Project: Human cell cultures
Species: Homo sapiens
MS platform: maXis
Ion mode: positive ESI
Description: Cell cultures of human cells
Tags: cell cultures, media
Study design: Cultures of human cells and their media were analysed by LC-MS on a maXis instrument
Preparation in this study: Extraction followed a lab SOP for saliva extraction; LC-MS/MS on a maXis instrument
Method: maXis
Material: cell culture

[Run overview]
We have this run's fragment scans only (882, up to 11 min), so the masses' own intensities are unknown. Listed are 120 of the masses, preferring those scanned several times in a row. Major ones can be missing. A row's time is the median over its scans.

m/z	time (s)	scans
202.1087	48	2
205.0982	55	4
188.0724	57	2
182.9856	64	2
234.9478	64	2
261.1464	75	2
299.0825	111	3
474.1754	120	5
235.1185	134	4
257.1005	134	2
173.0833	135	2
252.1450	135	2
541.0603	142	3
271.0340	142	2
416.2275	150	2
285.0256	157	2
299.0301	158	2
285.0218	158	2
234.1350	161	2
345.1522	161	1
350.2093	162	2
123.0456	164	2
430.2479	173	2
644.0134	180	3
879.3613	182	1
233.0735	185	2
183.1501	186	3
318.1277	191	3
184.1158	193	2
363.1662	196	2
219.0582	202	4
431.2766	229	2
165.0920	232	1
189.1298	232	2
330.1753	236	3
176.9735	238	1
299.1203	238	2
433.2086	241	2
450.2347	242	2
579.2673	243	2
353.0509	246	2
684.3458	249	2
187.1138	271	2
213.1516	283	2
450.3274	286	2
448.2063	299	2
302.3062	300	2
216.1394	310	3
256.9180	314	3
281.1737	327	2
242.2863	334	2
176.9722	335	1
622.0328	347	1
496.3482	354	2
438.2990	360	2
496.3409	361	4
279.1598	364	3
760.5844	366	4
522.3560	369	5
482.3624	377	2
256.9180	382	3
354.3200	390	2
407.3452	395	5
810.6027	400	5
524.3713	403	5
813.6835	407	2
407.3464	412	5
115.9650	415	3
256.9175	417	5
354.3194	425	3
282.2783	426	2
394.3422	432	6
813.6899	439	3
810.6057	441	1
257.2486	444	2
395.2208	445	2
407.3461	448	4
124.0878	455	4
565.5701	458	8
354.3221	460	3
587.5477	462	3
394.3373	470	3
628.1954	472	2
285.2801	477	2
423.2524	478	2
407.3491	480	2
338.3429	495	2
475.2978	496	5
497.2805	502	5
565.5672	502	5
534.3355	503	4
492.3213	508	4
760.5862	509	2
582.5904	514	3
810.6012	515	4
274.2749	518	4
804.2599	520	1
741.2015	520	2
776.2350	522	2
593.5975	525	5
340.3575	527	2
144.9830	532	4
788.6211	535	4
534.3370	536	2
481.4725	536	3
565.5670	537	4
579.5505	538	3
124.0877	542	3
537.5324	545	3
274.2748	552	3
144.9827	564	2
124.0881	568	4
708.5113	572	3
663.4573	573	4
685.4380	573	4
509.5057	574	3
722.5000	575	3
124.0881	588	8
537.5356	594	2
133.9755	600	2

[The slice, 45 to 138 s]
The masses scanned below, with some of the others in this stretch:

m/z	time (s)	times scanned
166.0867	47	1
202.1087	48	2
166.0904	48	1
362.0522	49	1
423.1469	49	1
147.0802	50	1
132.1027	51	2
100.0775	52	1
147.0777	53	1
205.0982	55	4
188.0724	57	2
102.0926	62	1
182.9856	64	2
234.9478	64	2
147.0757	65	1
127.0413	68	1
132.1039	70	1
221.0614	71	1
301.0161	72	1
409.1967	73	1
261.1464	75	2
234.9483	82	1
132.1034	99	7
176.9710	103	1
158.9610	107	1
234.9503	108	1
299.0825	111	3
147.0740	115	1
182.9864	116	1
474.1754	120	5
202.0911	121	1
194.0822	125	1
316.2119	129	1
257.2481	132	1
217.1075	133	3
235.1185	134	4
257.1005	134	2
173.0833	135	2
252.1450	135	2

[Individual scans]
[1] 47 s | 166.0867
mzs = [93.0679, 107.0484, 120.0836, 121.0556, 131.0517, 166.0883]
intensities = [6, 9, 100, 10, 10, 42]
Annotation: The ion is C9H12NO2+.

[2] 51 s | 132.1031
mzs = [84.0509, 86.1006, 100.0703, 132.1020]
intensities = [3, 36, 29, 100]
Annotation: The ion is C6H14NO2+.

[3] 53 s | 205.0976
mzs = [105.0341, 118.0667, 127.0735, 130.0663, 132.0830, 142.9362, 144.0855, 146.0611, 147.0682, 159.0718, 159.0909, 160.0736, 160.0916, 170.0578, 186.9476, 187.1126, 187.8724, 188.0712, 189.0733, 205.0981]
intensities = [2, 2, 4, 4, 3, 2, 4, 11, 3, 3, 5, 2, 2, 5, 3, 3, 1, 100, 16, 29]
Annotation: Likely Tryptophan, NC(Cc1c[nH]c2ccccc12)C(=O)O (C11H12N2O2, [M+H]+). Class: Indoles and derivatives.
Fragment ions:
205.0981: C11H13N2O2+ precursor
188.0712: C11H10NO2+ loss of NH3
159.0909: C10H11N2+ tryptophan immonium
146.0611: C9H8NO+ loss of C2H5NO
Ranked candidates for C11H12N2O2 [M+H]+:
0.82 Tryptophan, NC(Cc1c[nH]c2ccccc12)C(=O)O
0.18 not listed

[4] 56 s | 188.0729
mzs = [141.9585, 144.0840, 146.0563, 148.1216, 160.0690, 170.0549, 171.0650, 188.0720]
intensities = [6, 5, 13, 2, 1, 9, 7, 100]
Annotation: Comes out with scan 3, and together they fit one molecule, C11H12N2O2, as [M+H]+ there and [M+H-NH3]+ here. The ion is then C11H10NO2+.

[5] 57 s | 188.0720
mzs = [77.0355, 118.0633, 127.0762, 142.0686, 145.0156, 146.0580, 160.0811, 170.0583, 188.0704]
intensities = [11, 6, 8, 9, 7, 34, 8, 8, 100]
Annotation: Elutes with scan 3, and the two masses fit one molecule, C11H12N2O2, as [M+H]+ there and [M+H-NH3]+ here. The ion is then C11H10NO2+.

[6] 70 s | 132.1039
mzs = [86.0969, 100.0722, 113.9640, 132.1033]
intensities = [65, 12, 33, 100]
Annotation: Ion C6H14NO2+, likely [M+H]+ of C6H13NO2; structure open. Class: Carboxylic acids and derivatives.
Fragment ions:
132.1033: C6H14NO2+ precursor
86.0969: C5H12N+ loss of CH2O2
Ranked candidates for C6H13NO2 [M+H]+:
0.18 Leucine, CC(C)CC(N)C(=O)O
0.03 Isoleucine, CCC(C)C(N)C(=O)O
0.79 not listed

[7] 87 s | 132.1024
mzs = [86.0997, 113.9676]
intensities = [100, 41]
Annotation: The ion is C6H14NO2+. A better scan would help confirm this.

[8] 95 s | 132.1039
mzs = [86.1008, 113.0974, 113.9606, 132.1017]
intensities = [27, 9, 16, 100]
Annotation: The ion is C6H14NO2+. A better scan would help confirm this.

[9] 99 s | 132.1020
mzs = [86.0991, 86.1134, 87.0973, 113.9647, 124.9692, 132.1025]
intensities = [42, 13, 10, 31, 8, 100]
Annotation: Best ion formula, uncertain: C6H14NO2+.

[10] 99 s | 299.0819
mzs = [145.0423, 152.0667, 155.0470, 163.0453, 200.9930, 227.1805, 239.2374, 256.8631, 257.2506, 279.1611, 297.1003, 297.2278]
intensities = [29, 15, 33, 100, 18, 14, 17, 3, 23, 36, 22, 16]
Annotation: Likely 5'-Methylthioinosine, CSCC1OC(n2cnc3c(=O)[nH]cnc32)C(O)C1O (C11H14N4O4S, [M+H]+). A better scan would help confirm this.
Fragment ions:
155.0470: C6H7N2O3+
152.0667: C3H10N3O4+
145.0423: C5H9N2OS+
Ranked candidates for C11H14N4O4S [M+H]+:
0.72 5'-Methylthioinosine, CSCC1OC(n2cnc3c(=O)[nH]cnc32)C(O)C1O
0.28 not listed

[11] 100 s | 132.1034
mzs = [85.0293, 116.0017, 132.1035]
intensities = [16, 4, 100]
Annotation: The ion is C6H14NO2+. A better scan would help confirm this.

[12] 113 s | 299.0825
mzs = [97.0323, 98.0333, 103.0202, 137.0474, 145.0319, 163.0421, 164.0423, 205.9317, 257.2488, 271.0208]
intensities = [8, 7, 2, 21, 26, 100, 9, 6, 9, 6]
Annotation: [M+H]+ of 5'-Methylthioinosine (C11H14N4O4S); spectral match. CSCC1OC(n2cnc3c(=O)nc[nH]c32)C(O)C1O. Compound class: Nucleosides, nucleotides, and analogues / 5-deoxyribonucleosides.
Fragment ions:
163.0421: C6H11O3S+ from *C1OC(CSC)C(O)C1O
145.0319: C6H9O2S+
137.0474: C5H5N4O+ from *n1cnc2c(=O)nc[nH]c21

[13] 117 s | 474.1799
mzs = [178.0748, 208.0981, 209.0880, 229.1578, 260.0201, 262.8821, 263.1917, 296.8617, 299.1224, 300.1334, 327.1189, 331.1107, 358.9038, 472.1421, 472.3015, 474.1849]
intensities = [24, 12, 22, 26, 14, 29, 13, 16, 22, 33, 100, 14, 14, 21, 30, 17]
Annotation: Tentatively Folinic acid, Nc1nc(=O)c2c([nH]1)NCC(CNc1ccc(C(=O)NC(CCC(=O)O)C(=O)O)cc1)N2C=O (C20H23N7O7, [M+H]+). A better scan would help confirm this.
Fragment ions:
299.1224: C13H19N2O6+
209.0880: C5H13N4O5+
208.0981: C11H14NO3+
Ranked candidates for C20H23N7O7 [M+H]+:
0.56 Folinic acid, Nc1nc(=O)c2c([nH]1)NCC(CNc1ccc(C(=O)NC(CCC(=O)O)C(=O)O)cc1)N2C=O
0.10 10-Formyltetrahydrofolate, Nc1nc2c(c(=O)[nH]1)NC(CN(C=O)c1ccc(C(=O)NC(CCC(=O)O)C(=O)O)cc1)CN2
0.03 CN1C(=O)c2nc(N)nc(=O)n2CC1CNc1ccc(C(=O)NC(CCC(=O)O)C(=O)O)cc1
0.31 not listed

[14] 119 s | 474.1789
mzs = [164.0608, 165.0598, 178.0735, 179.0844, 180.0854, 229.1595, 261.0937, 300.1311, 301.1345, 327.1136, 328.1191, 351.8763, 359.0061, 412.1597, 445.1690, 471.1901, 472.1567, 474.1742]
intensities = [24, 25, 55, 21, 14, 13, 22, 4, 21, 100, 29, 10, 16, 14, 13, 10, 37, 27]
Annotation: [M+H]+ of C20H23N7O7; a weak lead is Folinic acid, Nc1nc(=O)c2c([nH]1)NCC(CNc1ccc(C(=O)NC(CCC(=O)O)C(=O)O)cc1)N2C=O or something close to it. A better scan would help confirm this.
Fragment ions:
474.1742: C20H24N7O7+ precursor
179.0844: C14H11+
Ranked candidates for C20H23N7O7 [M+H]+:
0.28 Folinic acid, Nc1nc(=O)c2c([nH]1)NCC(CNc1ccc(C(=O)NC(CCC(=O)O)C(=O)O)cc1)N2C=O
0.17 10-Formyltetrahydrofolate, Nc1nc2c(c(=O)[nH]1)NC(CN(C=O)c1ccc(C(=O)NC(CCC(=O)O)C(=O)O)cc1)CN2
0.55 not listed

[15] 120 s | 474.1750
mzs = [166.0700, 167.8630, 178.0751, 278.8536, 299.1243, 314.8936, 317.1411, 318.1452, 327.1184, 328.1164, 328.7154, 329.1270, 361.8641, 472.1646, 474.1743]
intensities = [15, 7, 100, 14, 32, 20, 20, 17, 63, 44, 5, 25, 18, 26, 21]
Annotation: [M+H]+ of C20H23N7O7; a weak lead is Folinic acid, Nc1nc(=O)c2c([nH]1)NCC(CNc1ccc(C(=O)NC(CCC(=O)O)C(=O)O)cc1)N2C=O or something close to it.
Fragment ions:
474.1743: C20H24N7O7+ precursor
329.1270: C16H17N4O4+
328.1164: C14H14N7O3+
Ranked candidates for C20H23N7O7 [M+H]+:
0.39 Folinic acid, Nc1nc(=O)c2c([nH]1)NCC(CNc1ccc(C(=O)NC(CCC(=O)O)C(=O)O)cc1)N2C=O
0.08 10-Formyltetrahydrofolate, Nc1nc2c(c(=O)[nH]1)NC(CN(C=O)c1ccc(C(=O)NC(CCC(=O)O)C(=O)O)cc1)CN2
0.05 N=c1nc(O)c2c([nH]1)N=CC(CNc1ccc(C(=O)NC(CCC(=O)O)C(=O)O)cc1)N2CO
0.48 not listed

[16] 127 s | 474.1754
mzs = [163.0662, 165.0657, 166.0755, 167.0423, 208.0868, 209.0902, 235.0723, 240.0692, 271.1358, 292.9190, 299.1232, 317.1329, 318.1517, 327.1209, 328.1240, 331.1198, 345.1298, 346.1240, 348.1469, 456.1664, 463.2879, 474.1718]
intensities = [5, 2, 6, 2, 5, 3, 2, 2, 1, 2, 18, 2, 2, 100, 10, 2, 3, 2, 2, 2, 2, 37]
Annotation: C20H23N7O7, seen as [M+H]+. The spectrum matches Folinic acid, N=c1nc(O)c2c([nH]1)NCC(CNc1ccc(C(=O)NC(CCC(=O)O)C(=O)O)cc1)N2C=O (MSI level 2). Belongs to Organoheterocyclic compounds / Pteridines and derivatives.
Fragment ions:
474.1718: C20H24N7O7+ precursor
208.0868: C13H10N3+
165.0657: C8H9N2O2+

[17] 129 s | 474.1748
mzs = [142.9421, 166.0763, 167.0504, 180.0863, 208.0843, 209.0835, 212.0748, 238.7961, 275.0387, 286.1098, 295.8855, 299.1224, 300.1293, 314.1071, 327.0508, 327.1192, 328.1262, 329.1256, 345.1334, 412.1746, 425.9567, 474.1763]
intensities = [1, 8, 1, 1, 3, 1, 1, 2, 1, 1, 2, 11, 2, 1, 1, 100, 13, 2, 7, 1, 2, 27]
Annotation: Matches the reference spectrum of Folinic acid. Formula C20H23N7O7, ion [M+H]+, structure N=c1nc(O)c2c([nH]1)NCC(CNc1ccc(C(=O)NC(CCC(=O)O)C(=O)O)cc1)N2C=O. Class: Organoheterocyclic compounds > Pteridines and derivatives.
Fragment ions:
474.1763: C20H24N7O7+ precursor
345.1334: C15H17N6O4+
328.1262: C12H18N5O6+
299.1224: C13H19N2O6+

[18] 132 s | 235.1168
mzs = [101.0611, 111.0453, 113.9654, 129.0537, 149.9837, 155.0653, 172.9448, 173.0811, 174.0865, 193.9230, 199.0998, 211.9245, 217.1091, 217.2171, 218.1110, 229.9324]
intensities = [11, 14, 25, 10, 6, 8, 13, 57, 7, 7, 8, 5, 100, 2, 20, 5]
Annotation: Ion C10H19O6+, likely [M+H]+ of C10H18O6; structure open. A better scan would help confirm this.
Fragment ions:
217.1091: C10H17O5+ loss of H2O
173.0811: C8H13O4+ loss of C2H6O2
129.0537: C6H9O3+
111.0453: C6H7O2+
101.0611: C5H9O2+
Ranked candidates for C10H18O6 [M+H]+:
0.47 6-[2-(2-hydroxyethoxy)ethoxy]-6-oxohexanoic acid, O=C(O)CCCCC(=O)OCCOCCO
0.16 bis(2-hydroxyethyl) hexanedioate, O=C(CCCCC(=O)OCCO)OCCO
0.37 not listed

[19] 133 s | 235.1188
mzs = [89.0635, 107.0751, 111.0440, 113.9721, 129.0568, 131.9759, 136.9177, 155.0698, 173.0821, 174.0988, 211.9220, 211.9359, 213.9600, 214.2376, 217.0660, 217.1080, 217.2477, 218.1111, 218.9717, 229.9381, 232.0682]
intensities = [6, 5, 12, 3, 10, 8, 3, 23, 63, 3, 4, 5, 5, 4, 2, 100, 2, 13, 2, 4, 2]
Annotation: Ion C10H19O6+, likely [M+H]+ of C10H18O6; structure open. A better scan would help confirm this.
Fragment ions:
217.1080: C10H17O5+ loss of H2O
173.0821: C8H13O4+ loss of C2H6O2
155.0698: C8H11O3+
129.0568: C6H9O3+
111.0440: C6H7O2+
Ranked candidates for C10H18O6 [M+H]+:
0.23 bis(2-hydroxyethyl) hexanedioate, O=C(CCCCC(=O)OCCO)OCCO
0.12 6-[2-(2-hydroxyethoxy)ethoxy]-6-oxohexanoic acid, O=C(O)CCCCC(=O)OCCOCCO
0.65 not listed

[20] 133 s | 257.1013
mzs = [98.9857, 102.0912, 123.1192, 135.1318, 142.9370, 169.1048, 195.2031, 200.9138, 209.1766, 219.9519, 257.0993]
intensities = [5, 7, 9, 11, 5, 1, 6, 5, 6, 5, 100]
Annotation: Appears at about the same time as scan 18, and the two masses fit one molecule, C10H18O6, as [M+H]+ there and [M+Na]+ here. The ion is then C10H18NaO6+.

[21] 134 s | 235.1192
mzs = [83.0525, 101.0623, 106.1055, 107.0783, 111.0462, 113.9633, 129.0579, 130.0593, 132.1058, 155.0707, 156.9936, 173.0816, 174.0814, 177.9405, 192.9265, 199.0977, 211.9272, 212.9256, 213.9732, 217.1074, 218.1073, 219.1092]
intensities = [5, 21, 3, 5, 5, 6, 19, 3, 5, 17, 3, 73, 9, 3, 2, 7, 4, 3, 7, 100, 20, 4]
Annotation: Ion C10H19O6+, likely [M+H]+ of C10H18O6; structure open. A better scan would help confirm this.
Fragment ions:
217.1074: C10H17O5+ loss of H2O
199.0977: C10H15O4+ loss of 2 H2O
173.0816: C8H13O4+ loss of C2H6O2
155.0707: C8H11O3+
111.0462: C6H7O2+
Ranked candidates for C10H18O6 [M+H]+:
0.47 6-[2-(2-hydroxyethoxy)ethoxy]-6-oxohexanoic acid, O=C(O)CCCCC(=O)OCCOCCO
0.16 bis(2-hydroxyethyl) hexanedioate, O=C(CCCCC(=O)OCCO)OCCO
0.37 not listed

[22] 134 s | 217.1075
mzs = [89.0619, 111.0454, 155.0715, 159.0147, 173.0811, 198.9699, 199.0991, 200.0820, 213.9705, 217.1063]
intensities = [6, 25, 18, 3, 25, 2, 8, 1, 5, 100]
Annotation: Comes out with scan 18, and the two masses fit one molecule, C10H18O6, as [M+H]+ there and [M+H-H2O]+ here. The ion is then C10H17O5+.
Fragment ions:
217.1063: C10H17O5+ precursor
199.0991: C10H15O4+ loss of H2O
173.0811: C8H13O4+ loss of C2H4O
155.0715: C8H11O3+ loss of C2H6O2
111.0454: C6H7O2+
89.0619: C4H9O2+

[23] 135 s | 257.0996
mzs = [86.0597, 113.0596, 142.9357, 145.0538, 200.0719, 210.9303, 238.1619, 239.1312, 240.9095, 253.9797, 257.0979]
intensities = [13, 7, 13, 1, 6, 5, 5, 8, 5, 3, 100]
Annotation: Appears at about the same time as scan 18, and together they fit one molecule, C10H18O6, as [M+H]+ there and [M+Na]+ here. The ion is then C10H18NaO6+.

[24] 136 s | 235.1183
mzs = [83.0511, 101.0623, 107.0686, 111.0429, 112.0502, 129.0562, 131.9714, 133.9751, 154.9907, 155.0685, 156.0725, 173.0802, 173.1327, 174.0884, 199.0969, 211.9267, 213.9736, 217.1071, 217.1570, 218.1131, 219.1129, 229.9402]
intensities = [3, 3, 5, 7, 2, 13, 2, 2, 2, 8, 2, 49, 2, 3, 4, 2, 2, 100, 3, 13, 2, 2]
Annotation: Ion C10H19O6+, likely [M+H]+ of C10H18O6; structure open.
Fragment ions:
217.1071: C10H17O5+ loss of H2O
199.0969: C10H15O4+ loss of 2 H2O
173.0802: C8H13O4+ loss of C2H6O2
129.0562: C6H9O3+
111.0429: C6H7O2+
Ranked candidates for C10H18O6 [M+H]+:
0.26 bis(2-hydroxyethyl) hexanedioate, O=C(CCCCC(=O)OCCO)OCCO
0.13 6-[2-(2-hydroxyethoxy)ethoxy]-6-oxohexanoic acid, O=C(O)CCCCC(=O)OCCOCCO
0.61 not listed

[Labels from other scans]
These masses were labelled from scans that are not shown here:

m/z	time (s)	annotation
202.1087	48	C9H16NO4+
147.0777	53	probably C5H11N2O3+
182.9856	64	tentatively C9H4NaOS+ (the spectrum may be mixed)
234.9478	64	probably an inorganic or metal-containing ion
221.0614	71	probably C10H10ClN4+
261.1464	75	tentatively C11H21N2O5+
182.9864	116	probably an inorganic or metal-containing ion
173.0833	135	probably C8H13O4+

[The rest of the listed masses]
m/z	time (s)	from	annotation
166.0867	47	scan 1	probably C9H12NO2+
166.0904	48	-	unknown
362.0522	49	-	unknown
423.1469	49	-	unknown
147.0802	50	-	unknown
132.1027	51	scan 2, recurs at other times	probably C6H14NO2+ (perhaps background, or a peak's tail)
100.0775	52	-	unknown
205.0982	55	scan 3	likely Tryptophan, C11H12N2O2 [M+H]+
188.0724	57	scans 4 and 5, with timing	probably [M+H-NH3]+ of the molecule that gives 205.0982 (likely Tryptophan)
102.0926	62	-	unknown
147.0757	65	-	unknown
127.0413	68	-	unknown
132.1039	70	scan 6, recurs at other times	probably C6H13NO2 [M+H]+ (perhaps background, or a peak's tail)
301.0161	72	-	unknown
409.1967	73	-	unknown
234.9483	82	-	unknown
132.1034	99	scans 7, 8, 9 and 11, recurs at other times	probably C6H14NO2+ (perhaps background, or a peak's tail)
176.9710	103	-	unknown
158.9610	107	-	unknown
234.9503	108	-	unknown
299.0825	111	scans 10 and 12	likely 5'-Methylthioinosine, C11H14N4O4S [M+H]+
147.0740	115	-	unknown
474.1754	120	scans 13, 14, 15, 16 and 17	putatively Folinic acid, C20H23N7O7 [M+H]+
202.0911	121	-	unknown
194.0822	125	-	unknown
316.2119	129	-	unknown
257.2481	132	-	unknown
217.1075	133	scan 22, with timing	probably [M+H-H2O]+ of the molecule that gives 235.1185 (C10H18O6)
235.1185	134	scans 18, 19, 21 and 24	probably C10H18O6 [M+H]+
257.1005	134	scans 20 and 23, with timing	probably [M+Na]+ of the molecule that gives 235.1185 (C10H18O6)
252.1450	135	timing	probably [M+NH4]+ of the molecule that gives 235.1185 (C10H18O6)

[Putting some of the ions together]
- At 55 s, 2 masses probably come from one molecule, likely Tryptophan (C11H12N2O2): 205.0982 [M+H]+ and 188.0724 [M+H-NH3]+.
- At 134 s, 4 masses probably come from one molecule, C10H18O6: 235.1185 [M+H]+, 257.1005 [M+Na]+, 252.1450 [M+NH4]+ and 217.1075 [M+H-H2O]+.